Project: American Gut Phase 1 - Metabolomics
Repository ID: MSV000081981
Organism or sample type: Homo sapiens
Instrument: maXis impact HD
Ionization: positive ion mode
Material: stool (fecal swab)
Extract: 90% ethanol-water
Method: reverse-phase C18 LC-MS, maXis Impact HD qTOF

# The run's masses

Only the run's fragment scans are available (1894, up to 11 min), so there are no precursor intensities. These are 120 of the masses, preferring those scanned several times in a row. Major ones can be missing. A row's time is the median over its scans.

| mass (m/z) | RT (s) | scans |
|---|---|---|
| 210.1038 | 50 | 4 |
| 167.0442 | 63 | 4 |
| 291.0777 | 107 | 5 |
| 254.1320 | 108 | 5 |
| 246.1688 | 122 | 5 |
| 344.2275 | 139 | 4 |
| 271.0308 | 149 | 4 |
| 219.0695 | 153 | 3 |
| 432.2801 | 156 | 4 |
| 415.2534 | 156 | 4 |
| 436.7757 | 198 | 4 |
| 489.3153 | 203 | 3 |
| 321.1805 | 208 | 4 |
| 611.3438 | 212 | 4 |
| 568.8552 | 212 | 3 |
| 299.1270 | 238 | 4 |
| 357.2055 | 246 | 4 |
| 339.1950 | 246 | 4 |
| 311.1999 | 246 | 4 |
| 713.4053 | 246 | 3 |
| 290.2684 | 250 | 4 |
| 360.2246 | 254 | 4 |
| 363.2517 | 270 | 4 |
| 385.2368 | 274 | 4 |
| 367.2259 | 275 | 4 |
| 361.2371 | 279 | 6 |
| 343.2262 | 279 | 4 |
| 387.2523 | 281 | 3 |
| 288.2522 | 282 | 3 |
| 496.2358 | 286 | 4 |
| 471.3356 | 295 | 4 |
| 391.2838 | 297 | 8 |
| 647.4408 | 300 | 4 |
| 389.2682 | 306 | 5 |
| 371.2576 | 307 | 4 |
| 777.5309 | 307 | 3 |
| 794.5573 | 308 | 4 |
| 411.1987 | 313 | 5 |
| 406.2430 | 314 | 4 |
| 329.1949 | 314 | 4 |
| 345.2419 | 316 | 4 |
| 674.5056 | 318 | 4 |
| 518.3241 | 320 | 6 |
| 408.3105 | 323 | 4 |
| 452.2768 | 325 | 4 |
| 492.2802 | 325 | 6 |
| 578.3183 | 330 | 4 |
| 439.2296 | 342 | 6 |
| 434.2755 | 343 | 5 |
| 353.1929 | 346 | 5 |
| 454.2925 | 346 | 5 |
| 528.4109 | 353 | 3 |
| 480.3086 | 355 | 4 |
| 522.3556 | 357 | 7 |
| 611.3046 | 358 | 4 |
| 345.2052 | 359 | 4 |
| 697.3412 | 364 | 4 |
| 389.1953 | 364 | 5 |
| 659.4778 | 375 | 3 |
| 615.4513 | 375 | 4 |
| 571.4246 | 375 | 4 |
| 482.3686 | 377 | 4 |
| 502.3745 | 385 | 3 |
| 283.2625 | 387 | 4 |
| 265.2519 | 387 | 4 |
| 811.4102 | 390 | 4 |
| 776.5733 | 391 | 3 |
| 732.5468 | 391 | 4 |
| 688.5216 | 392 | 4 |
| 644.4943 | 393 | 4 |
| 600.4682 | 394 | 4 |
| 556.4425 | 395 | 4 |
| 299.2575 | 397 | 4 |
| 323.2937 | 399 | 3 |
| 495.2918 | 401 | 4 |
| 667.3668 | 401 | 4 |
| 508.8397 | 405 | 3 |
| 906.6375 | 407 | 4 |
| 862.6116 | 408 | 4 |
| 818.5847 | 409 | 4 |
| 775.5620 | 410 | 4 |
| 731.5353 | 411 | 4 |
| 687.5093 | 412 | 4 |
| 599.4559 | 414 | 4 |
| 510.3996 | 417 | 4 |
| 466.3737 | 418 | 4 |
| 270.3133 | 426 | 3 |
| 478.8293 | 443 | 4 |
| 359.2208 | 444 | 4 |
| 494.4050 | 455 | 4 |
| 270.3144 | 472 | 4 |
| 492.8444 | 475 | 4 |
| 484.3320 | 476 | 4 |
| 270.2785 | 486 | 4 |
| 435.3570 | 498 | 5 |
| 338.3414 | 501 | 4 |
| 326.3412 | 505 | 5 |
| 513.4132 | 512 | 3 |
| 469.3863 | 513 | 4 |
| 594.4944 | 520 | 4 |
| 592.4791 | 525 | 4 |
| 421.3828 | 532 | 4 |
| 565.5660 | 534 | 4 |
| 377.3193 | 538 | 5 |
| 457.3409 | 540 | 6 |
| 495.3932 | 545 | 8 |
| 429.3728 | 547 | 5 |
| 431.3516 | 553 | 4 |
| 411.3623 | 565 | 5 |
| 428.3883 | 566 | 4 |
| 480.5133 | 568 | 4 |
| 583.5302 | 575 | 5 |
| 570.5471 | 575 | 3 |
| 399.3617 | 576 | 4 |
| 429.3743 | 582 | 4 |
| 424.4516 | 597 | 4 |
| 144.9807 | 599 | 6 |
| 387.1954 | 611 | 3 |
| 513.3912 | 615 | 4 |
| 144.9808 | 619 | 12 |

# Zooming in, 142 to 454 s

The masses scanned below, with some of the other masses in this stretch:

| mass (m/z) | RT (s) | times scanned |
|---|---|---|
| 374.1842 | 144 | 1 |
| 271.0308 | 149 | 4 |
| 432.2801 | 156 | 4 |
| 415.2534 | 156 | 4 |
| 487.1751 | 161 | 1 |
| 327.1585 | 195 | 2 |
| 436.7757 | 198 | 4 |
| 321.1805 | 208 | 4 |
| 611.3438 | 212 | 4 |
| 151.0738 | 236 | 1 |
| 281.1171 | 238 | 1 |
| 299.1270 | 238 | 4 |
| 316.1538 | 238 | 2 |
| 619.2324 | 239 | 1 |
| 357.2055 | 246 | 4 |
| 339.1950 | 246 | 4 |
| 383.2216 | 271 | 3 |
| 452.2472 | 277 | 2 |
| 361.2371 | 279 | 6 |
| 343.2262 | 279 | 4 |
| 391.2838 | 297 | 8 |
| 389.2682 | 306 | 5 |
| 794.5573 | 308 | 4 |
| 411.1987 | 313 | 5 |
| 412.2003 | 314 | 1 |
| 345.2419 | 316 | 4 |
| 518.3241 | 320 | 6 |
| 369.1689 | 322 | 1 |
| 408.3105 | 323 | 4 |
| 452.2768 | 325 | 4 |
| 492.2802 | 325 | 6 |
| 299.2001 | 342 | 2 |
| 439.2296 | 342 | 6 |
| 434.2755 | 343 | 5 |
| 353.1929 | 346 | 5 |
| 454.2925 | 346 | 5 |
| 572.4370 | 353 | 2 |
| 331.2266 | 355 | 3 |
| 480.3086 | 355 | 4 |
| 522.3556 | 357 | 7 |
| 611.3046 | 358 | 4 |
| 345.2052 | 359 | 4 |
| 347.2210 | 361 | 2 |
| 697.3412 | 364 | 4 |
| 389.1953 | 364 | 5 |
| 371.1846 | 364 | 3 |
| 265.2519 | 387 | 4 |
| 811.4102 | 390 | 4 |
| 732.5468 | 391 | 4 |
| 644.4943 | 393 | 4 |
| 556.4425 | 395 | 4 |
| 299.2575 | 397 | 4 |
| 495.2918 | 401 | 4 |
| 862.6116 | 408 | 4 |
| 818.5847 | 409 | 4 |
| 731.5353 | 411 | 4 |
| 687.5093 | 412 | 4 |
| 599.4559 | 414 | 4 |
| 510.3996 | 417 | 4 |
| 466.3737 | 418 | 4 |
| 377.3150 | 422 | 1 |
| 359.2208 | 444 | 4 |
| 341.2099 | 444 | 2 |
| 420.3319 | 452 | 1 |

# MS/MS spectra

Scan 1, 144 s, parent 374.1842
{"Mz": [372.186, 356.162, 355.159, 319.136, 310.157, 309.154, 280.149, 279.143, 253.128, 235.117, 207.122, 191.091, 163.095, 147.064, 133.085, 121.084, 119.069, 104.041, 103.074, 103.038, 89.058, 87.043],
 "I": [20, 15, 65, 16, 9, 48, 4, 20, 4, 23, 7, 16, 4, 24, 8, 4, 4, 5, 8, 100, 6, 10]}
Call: Low-mass fragments fit 133.085 C6H13O3+, 103.038 C4H7O3+, 89.058 C4H9O2+, 87.043 C4H7O2+.

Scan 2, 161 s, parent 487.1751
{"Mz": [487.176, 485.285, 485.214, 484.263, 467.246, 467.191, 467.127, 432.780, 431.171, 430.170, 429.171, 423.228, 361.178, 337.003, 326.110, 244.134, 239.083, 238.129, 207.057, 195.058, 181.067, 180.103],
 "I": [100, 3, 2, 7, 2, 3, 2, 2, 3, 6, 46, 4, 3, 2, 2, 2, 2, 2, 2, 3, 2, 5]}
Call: Level 4: C20H21F2N10O3+.
Assigned peaks: 180.103 = C5H12F2N5+ | 207.057 = C7H9F2N2O3+ | 429.171 = C18H19F2N10O+ loss of C2H2O2 | 430.170 = C18H21FN9O3+ loss of C2FN | 431.171 = C19H21F2N8O2+ loss of CN2O | 487.176 = C20H21F2N10O3+ (precursor)

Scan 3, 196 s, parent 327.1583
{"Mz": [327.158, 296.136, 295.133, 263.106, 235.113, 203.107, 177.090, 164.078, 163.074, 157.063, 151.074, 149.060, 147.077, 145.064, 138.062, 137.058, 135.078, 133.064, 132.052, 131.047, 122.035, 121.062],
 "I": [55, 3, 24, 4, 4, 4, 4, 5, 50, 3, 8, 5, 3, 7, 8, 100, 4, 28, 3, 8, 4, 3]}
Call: Composition C20H23O4+; not identified further.
Assigned peaks: 131.047 = C9H7O+ loss of C11H16O3 | 133.064 = C9H9O+ loss of C11H14O3 | 137.058 = C8H9O2+ loss of C12H14O2 | 145.064 = C10H9O+ loss of C10H14O3 | 151.074 = C9H11O2+ loss of C11H12O2 | 163.074 = C10H11O2+ loss of C10H12O2 | 263.106 = C18H15O2+ | 295.133 = C19H19O3+ loss of CH4O | 327.158 = C20H23O4+ (precursor)

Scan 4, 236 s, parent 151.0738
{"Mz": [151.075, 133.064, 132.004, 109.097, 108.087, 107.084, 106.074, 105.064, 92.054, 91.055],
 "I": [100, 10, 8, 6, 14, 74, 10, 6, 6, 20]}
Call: Losses from the precursor: CO2 to 107.084. Low-mass fragments fit 107.084 C8H11+.

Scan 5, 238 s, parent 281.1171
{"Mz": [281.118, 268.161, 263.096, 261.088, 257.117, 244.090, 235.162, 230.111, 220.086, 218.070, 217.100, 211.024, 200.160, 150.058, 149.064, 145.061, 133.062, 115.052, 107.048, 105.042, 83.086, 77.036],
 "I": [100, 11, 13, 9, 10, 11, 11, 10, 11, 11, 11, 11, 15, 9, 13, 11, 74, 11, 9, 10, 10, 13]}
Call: Losses from the precursor: CH2O2 + H2O to 217.100.

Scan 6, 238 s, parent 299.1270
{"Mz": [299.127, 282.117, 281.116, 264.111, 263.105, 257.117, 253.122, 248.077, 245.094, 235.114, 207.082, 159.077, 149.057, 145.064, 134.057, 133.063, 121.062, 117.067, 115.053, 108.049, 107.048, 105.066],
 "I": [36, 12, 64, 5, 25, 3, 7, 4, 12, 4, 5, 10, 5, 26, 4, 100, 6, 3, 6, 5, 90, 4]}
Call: Putatively Enterolactone (C18H18O4, [M+H]+): O=C1OCC(Cc2cccc(O)c2)C1Cc1cccc(O)c1.
Assigned peaks: 107.048 = C7H7O+ loss of C11H12O3 | 133.063 = C9H9O+ loss of C9H10O3 | 145.064 = C10H9O+ loss of C8H10O3 | 245.094 = C18H13O+ loss of 3 H2O | 263.105 = C18H15O2+ loss of 2 H2O | 281.116 = C18H17O3+ loss of H2O | 299.127 = C18H19O4+ (precursor)

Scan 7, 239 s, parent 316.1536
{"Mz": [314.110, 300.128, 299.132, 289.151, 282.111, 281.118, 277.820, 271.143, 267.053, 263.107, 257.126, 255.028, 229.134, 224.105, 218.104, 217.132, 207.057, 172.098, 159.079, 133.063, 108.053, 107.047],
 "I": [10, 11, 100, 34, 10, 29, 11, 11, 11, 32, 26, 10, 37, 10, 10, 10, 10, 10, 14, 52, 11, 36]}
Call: Appears at about the same time as scan 6, and together they fit one molecule, C18H18O4, as [M+H]+ there and [M+NH4]+ here. So this ion is probably C18H22NO4+.

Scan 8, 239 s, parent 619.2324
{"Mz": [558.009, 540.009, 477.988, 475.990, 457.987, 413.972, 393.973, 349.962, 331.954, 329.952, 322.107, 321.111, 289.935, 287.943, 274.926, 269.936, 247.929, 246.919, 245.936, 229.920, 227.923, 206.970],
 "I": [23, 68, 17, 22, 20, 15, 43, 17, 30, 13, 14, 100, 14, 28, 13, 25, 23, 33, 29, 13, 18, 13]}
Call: Appears at about the same time as scan 6, and together they fit one molecule, C18H18O4, as [M+H]+ there and [2M+Na]+ here. That would make the ion C36H36NaO8+.

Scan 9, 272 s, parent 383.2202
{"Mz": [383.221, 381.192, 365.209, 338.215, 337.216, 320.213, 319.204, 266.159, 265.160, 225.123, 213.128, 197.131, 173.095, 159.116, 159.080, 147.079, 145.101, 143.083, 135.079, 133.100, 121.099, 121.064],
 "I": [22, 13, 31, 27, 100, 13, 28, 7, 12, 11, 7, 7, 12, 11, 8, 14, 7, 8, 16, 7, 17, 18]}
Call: Composition C24H31O4+; not identified further.
Assigned peaks: 121.064 = C8H9O+ | 133.100 = C10H13+ | 135.079 = C9H11O+ | 145.101 = C11H13+ | 147.079 = C10H11O+ | 159.080 = C11H11O+ | 159.116 = C12H15+ | 173.095 = C12H13O+ | 197.131 = C15H17+ loss of C9H14O4 | 319.204 = C23H27O+ loss of CH2O2 + H2O | 320.213 = C23H28O+• | 337.216 = C23H29O2+ loss of CH2O2 | 365.209 = C24H29O3+ loss of H2O | 383.221 = C24H31O4+ (precursor)

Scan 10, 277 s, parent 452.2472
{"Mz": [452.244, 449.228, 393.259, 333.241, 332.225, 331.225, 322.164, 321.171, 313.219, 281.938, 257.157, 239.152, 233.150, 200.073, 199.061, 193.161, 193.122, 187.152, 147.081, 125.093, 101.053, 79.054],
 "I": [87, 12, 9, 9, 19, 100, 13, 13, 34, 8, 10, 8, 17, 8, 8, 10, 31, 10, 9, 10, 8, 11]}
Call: Ion formula probably C24H38NO5S+.
Assigned peaks: 79.054 = C6H7+ | 193.122 = C12H17O2+ | 200.073 = C9H14NO2S+ | 313.219 = C18H33O2S+ loss of C6H5NO3 | 321.171 = C15H29O5S+ loss of C9H9N | 331.225 = C21H31O3+ loss of C3H7NO2S | 333.241 = C21H33O3+ loss of C3H5NO2S | 393.259 = C23H37O5+ loss of CHNS | 452.244 = C24H38NO5S+ (precursor)

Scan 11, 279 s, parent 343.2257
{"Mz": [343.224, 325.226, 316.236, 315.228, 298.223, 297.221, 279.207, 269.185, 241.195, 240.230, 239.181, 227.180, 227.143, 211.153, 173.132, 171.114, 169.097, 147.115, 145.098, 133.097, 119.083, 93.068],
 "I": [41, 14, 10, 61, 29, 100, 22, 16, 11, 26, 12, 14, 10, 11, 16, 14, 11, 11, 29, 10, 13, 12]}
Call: Composition C22H31O3+; not identified further. A better scan would help confirm this.

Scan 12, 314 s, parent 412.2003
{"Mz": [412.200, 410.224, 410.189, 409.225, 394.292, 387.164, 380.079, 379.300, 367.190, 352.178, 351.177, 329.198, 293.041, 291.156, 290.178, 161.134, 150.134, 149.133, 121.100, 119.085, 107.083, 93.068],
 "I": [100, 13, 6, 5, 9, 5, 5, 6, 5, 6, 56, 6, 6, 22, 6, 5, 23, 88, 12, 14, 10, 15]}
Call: Low-mass fragments fit 121.100 C9H13+, 119.085 C9H11+.

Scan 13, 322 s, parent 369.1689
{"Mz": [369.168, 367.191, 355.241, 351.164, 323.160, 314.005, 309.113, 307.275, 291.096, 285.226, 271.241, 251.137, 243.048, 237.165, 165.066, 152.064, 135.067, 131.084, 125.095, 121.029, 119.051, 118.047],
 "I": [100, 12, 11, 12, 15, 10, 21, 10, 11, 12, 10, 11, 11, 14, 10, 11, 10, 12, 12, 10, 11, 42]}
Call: Losses from the precursor: CH2O2 to 323.160. Low-mass fragments fit 131.084 C10H11+.

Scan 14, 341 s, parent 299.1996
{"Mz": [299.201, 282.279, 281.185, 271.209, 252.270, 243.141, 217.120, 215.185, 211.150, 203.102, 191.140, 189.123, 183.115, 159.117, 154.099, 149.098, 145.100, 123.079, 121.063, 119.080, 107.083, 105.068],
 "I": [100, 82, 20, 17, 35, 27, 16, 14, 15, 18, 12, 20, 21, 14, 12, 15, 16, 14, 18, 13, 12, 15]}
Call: Ion formula probably C20H27O2+. Much of the strong signal is not assigned to this ion.

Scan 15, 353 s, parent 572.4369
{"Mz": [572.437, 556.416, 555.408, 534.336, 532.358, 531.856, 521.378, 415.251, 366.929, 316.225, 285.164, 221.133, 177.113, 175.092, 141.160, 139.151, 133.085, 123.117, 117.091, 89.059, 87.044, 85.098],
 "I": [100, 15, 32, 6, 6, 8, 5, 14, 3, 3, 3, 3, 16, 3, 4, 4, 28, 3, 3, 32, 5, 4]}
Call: Composition C28H62NO10+; not identified further.
Assigned peaks: 87.044 = C4H7O2+ | 89.059 = C4H9O2+ | 117.091 = C6H13O2+ | 133.085 = C6H13O3+ | 177.113 = C11H15NO+• | 415.251 = C18H39O10+ loss of C10H23N | 555.408 = C28H59O10+ loss of NH3 | 572.437 = C28H62NO10+ (precursor)

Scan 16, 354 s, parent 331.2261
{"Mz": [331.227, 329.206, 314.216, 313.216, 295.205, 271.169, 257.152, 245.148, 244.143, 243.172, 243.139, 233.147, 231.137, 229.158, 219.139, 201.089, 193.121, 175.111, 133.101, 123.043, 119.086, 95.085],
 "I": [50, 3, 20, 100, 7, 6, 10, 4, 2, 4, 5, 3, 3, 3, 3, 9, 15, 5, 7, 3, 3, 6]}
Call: Composition C21H31O3+; not identified further.
Assigned peaks: 95.085 = C7H11+ | 133.101 = C10H13+ loss of C11H18O3 | 175.111 = C12H15O+ loss of C9H16O2 | 193.121 = C12H17O2+ loss of C9H14O | 201.089 = C13H13O2+ loss of C8H18O | 257.152 = C17H21O2+ loss of C4H10O | 271.169 = C18H23O2+ loss of C3H8O | 295.205 = C21H27O+ loss of 2 H2O | 313.216 = C21H29O2+ loss of H2O | 331.227 = C21H31O3+ (precursor)

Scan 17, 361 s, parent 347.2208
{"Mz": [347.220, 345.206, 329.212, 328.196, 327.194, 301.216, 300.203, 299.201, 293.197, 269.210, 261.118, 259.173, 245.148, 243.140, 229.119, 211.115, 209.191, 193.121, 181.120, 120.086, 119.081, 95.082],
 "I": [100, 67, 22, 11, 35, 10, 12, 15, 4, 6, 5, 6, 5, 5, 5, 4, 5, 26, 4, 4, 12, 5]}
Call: Composition C21H31O4+; not identified further. A better scan would help confirm this.

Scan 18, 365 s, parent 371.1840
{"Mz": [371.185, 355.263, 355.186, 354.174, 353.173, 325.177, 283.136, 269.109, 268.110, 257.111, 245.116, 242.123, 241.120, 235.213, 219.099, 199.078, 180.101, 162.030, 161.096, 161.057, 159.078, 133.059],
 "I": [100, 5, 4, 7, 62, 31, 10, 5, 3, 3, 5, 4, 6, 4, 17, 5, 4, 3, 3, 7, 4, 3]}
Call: Ion formula probably C22H27O5+.
Assigned peaks: 219.099 = C13H15O3+ loss of C9H12O2 | 241.120 = C16H17O2+ loss of C6H10O3 | 245.116 = C15H17O3+ loss of C7H10O2 | 325.177 = C21H25O3+ loss of CH2O2 | 353.173 = C22H25O4+ loss of H2O | 371.185 = C22H27O5+ (precursor)

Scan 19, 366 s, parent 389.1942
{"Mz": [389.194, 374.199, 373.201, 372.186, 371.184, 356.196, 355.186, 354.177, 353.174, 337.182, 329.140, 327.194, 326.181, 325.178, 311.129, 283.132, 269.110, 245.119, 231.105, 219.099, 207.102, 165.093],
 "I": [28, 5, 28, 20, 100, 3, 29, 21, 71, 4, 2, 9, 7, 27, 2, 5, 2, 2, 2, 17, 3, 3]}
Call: Likely formula C22H28O6 ([M+H]+, ion C22H29O6+).
Chance of each structure for C22H28O6 [M+H]+: C=C(C)C1CCC(C)=CC1c1c(O)cc(CCCCC(=O)O)c(C(=O)O)c1O 7% | CCCCCc1cc2c(c(O)c1C(=O)O)C1C=C(C(=O)O)CCC1C(C)(C)O2 (in silico) 4% | C=C(C)C1CCC(C(=O)O)=CC1c1c(O)cc(CCCCC)c(C(=O)O)c1O (in silico) 3% | not listed 86%
Assigned peaks: 219.099 = C13H15O3+ loss of C9H14O3 | 283.132 = C18H19O3+ loss of C4H10O3 | 325.178 = C21H25O3+ loss of CH2O2 + H2O | 327.194 = C21H27O3+ loss of CH2O3 | 353.174 = C22H25O4+ loss of 2 H2O | 371.184 = C22H27O5+ loss of H2O | 389.194 = C22H29O6+ (precursor)

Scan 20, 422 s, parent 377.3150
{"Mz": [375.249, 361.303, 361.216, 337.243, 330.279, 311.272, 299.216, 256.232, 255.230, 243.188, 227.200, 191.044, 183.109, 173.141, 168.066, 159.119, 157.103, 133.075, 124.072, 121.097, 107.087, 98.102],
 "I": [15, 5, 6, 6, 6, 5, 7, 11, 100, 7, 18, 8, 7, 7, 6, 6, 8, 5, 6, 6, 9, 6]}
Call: Formula candidates: C23H41N2O2+, score 0.13.

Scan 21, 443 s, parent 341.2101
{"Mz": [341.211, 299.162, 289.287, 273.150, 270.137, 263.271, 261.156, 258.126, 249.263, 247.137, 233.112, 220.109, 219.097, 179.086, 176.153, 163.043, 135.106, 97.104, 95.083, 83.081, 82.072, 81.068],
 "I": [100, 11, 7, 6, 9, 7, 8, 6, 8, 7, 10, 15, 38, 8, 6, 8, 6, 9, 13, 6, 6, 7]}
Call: Ion formula probably C22H29O3+. A better scan would help confirm this.

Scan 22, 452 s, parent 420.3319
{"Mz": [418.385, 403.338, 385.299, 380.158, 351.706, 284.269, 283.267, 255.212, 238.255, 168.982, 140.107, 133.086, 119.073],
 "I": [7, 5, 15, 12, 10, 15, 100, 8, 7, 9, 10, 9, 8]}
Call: Ion formula probably C22H46NO6+. Much of the strong signal is not assigned to this ion.

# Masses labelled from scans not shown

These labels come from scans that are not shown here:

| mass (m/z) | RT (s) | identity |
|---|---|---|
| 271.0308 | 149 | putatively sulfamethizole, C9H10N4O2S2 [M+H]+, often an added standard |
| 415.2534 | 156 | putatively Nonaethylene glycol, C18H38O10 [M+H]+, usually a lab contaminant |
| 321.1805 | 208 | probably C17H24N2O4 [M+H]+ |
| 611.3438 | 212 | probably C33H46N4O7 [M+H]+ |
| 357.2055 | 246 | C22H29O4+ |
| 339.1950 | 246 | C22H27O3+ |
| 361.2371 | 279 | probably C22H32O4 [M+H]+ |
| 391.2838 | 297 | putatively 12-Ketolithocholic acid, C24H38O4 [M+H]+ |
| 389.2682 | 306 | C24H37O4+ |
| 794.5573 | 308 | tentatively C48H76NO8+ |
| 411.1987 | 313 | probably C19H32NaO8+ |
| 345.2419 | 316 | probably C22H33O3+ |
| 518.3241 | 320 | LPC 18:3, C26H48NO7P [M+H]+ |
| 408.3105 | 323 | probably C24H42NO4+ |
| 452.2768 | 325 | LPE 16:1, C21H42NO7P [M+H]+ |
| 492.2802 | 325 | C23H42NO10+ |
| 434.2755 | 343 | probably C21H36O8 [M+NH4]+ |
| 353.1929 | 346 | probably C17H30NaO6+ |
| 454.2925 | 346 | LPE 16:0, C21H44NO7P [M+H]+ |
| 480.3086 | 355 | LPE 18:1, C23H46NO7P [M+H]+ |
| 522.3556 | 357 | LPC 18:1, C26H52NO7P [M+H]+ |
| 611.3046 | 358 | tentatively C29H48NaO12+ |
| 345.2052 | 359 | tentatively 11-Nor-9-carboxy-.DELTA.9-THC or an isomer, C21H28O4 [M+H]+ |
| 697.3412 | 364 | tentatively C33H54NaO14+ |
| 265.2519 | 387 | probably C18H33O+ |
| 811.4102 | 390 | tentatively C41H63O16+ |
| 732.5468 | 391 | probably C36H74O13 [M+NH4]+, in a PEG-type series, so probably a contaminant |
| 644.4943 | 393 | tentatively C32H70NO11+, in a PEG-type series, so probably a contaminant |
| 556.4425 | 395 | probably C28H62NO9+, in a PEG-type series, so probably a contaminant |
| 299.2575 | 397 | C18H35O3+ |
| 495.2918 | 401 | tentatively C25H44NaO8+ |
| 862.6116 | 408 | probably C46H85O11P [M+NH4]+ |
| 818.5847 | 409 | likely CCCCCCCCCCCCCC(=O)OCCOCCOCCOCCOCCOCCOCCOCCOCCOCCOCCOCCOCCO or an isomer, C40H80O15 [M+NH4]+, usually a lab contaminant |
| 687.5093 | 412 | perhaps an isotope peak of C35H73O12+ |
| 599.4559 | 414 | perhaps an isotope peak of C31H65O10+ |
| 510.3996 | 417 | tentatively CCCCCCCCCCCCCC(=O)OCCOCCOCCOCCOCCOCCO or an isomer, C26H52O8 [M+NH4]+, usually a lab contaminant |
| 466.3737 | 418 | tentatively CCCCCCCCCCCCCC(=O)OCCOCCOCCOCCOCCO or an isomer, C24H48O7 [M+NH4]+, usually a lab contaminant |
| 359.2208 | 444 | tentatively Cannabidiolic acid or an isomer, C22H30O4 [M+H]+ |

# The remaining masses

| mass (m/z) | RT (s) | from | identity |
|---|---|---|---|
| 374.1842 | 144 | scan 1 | unknown |
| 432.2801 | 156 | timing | probably [M+NH4]+ of the molecule that gives 415.2534 (putatively Nonaethylene glycol), usually a lab contaminant |
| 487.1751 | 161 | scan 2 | C20H21F2N10O3+ |
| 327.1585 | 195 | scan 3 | C20H23O4+ |
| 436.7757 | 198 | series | probably an ethoxylated polymer, in a series 44.026 Da apart in neutral mass |
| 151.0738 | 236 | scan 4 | unknown |
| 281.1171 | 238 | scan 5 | unknown |
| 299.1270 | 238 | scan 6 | putatively Enterolactone, C18H18O4 [M+H]+ |
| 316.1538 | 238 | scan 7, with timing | probably [M+NH4]+ of the molecule that gives 299.1270 (putatively Enterolactone) |
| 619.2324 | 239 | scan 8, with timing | probably [2M+Na]+ of the molecule that gives 299.1270 (putatively Enterolactone) |
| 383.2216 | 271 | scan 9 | C24H31O4+ |
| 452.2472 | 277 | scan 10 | tentatively C24H38NO5S+ |
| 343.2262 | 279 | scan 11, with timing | probably [M+H-H2O]+ of the molecule that gives 361.2371 (C22H32O4) |
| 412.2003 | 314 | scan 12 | unknown |
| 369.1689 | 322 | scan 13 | unknown |
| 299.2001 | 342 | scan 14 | tentatively C20H27O2+ (the spectrum may be mixed) |
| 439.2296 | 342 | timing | probably [M+Na]+ of the molecule that gives 434.2755 (C21H36O8) |
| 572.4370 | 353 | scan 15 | C28H62NO10+ |
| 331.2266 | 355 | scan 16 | C21H31O3+ |
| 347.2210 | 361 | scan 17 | probably C21H31O4+ |
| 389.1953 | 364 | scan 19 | probably C22H28O6 [M+H]+ |
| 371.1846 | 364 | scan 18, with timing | probably [M+H-H2O]+ of the molecule that gives 389.1953 (C22H28O6) |
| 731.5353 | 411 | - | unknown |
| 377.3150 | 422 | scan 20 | unknown |
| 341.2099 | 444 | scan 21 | tentatively C22H29O3+ |
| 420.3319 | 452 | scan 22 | tentatively C22H46NO6+ (the spectrum may be mixed) |

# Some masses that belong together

- At 156 s, 2 masses probably come from one molecule, putatively Nonaethylene glycol (C18H38O10), usually a lab contaminant: 415.2534 [M+H]+ and 432.2801 [M+NH4]+.
- At 238 s, 3 masses probably come from one molecule, putatively Enterolactone (C18H18O4): 299.1270 [M+H]+, 316.1538 [M+NH4]+ and 619.2324 [2M+Na]+.
- At 279 s, 2 masses probably come from one molecule, C22H32O4: 361.2371 [M+H]+ and 343.2262 [M+H-H2O]+.
- At 343 s, 2 masses probably come from one molecule, C21H36O8: 434.2755 [M+NH4]+ and 439.2296 [M+Na]+.
- At 364 s, 2 masses probably come from one molecule, C22H28O6: 389.1953 [M+H]+ and 371.1846 [M+H-H2O]+.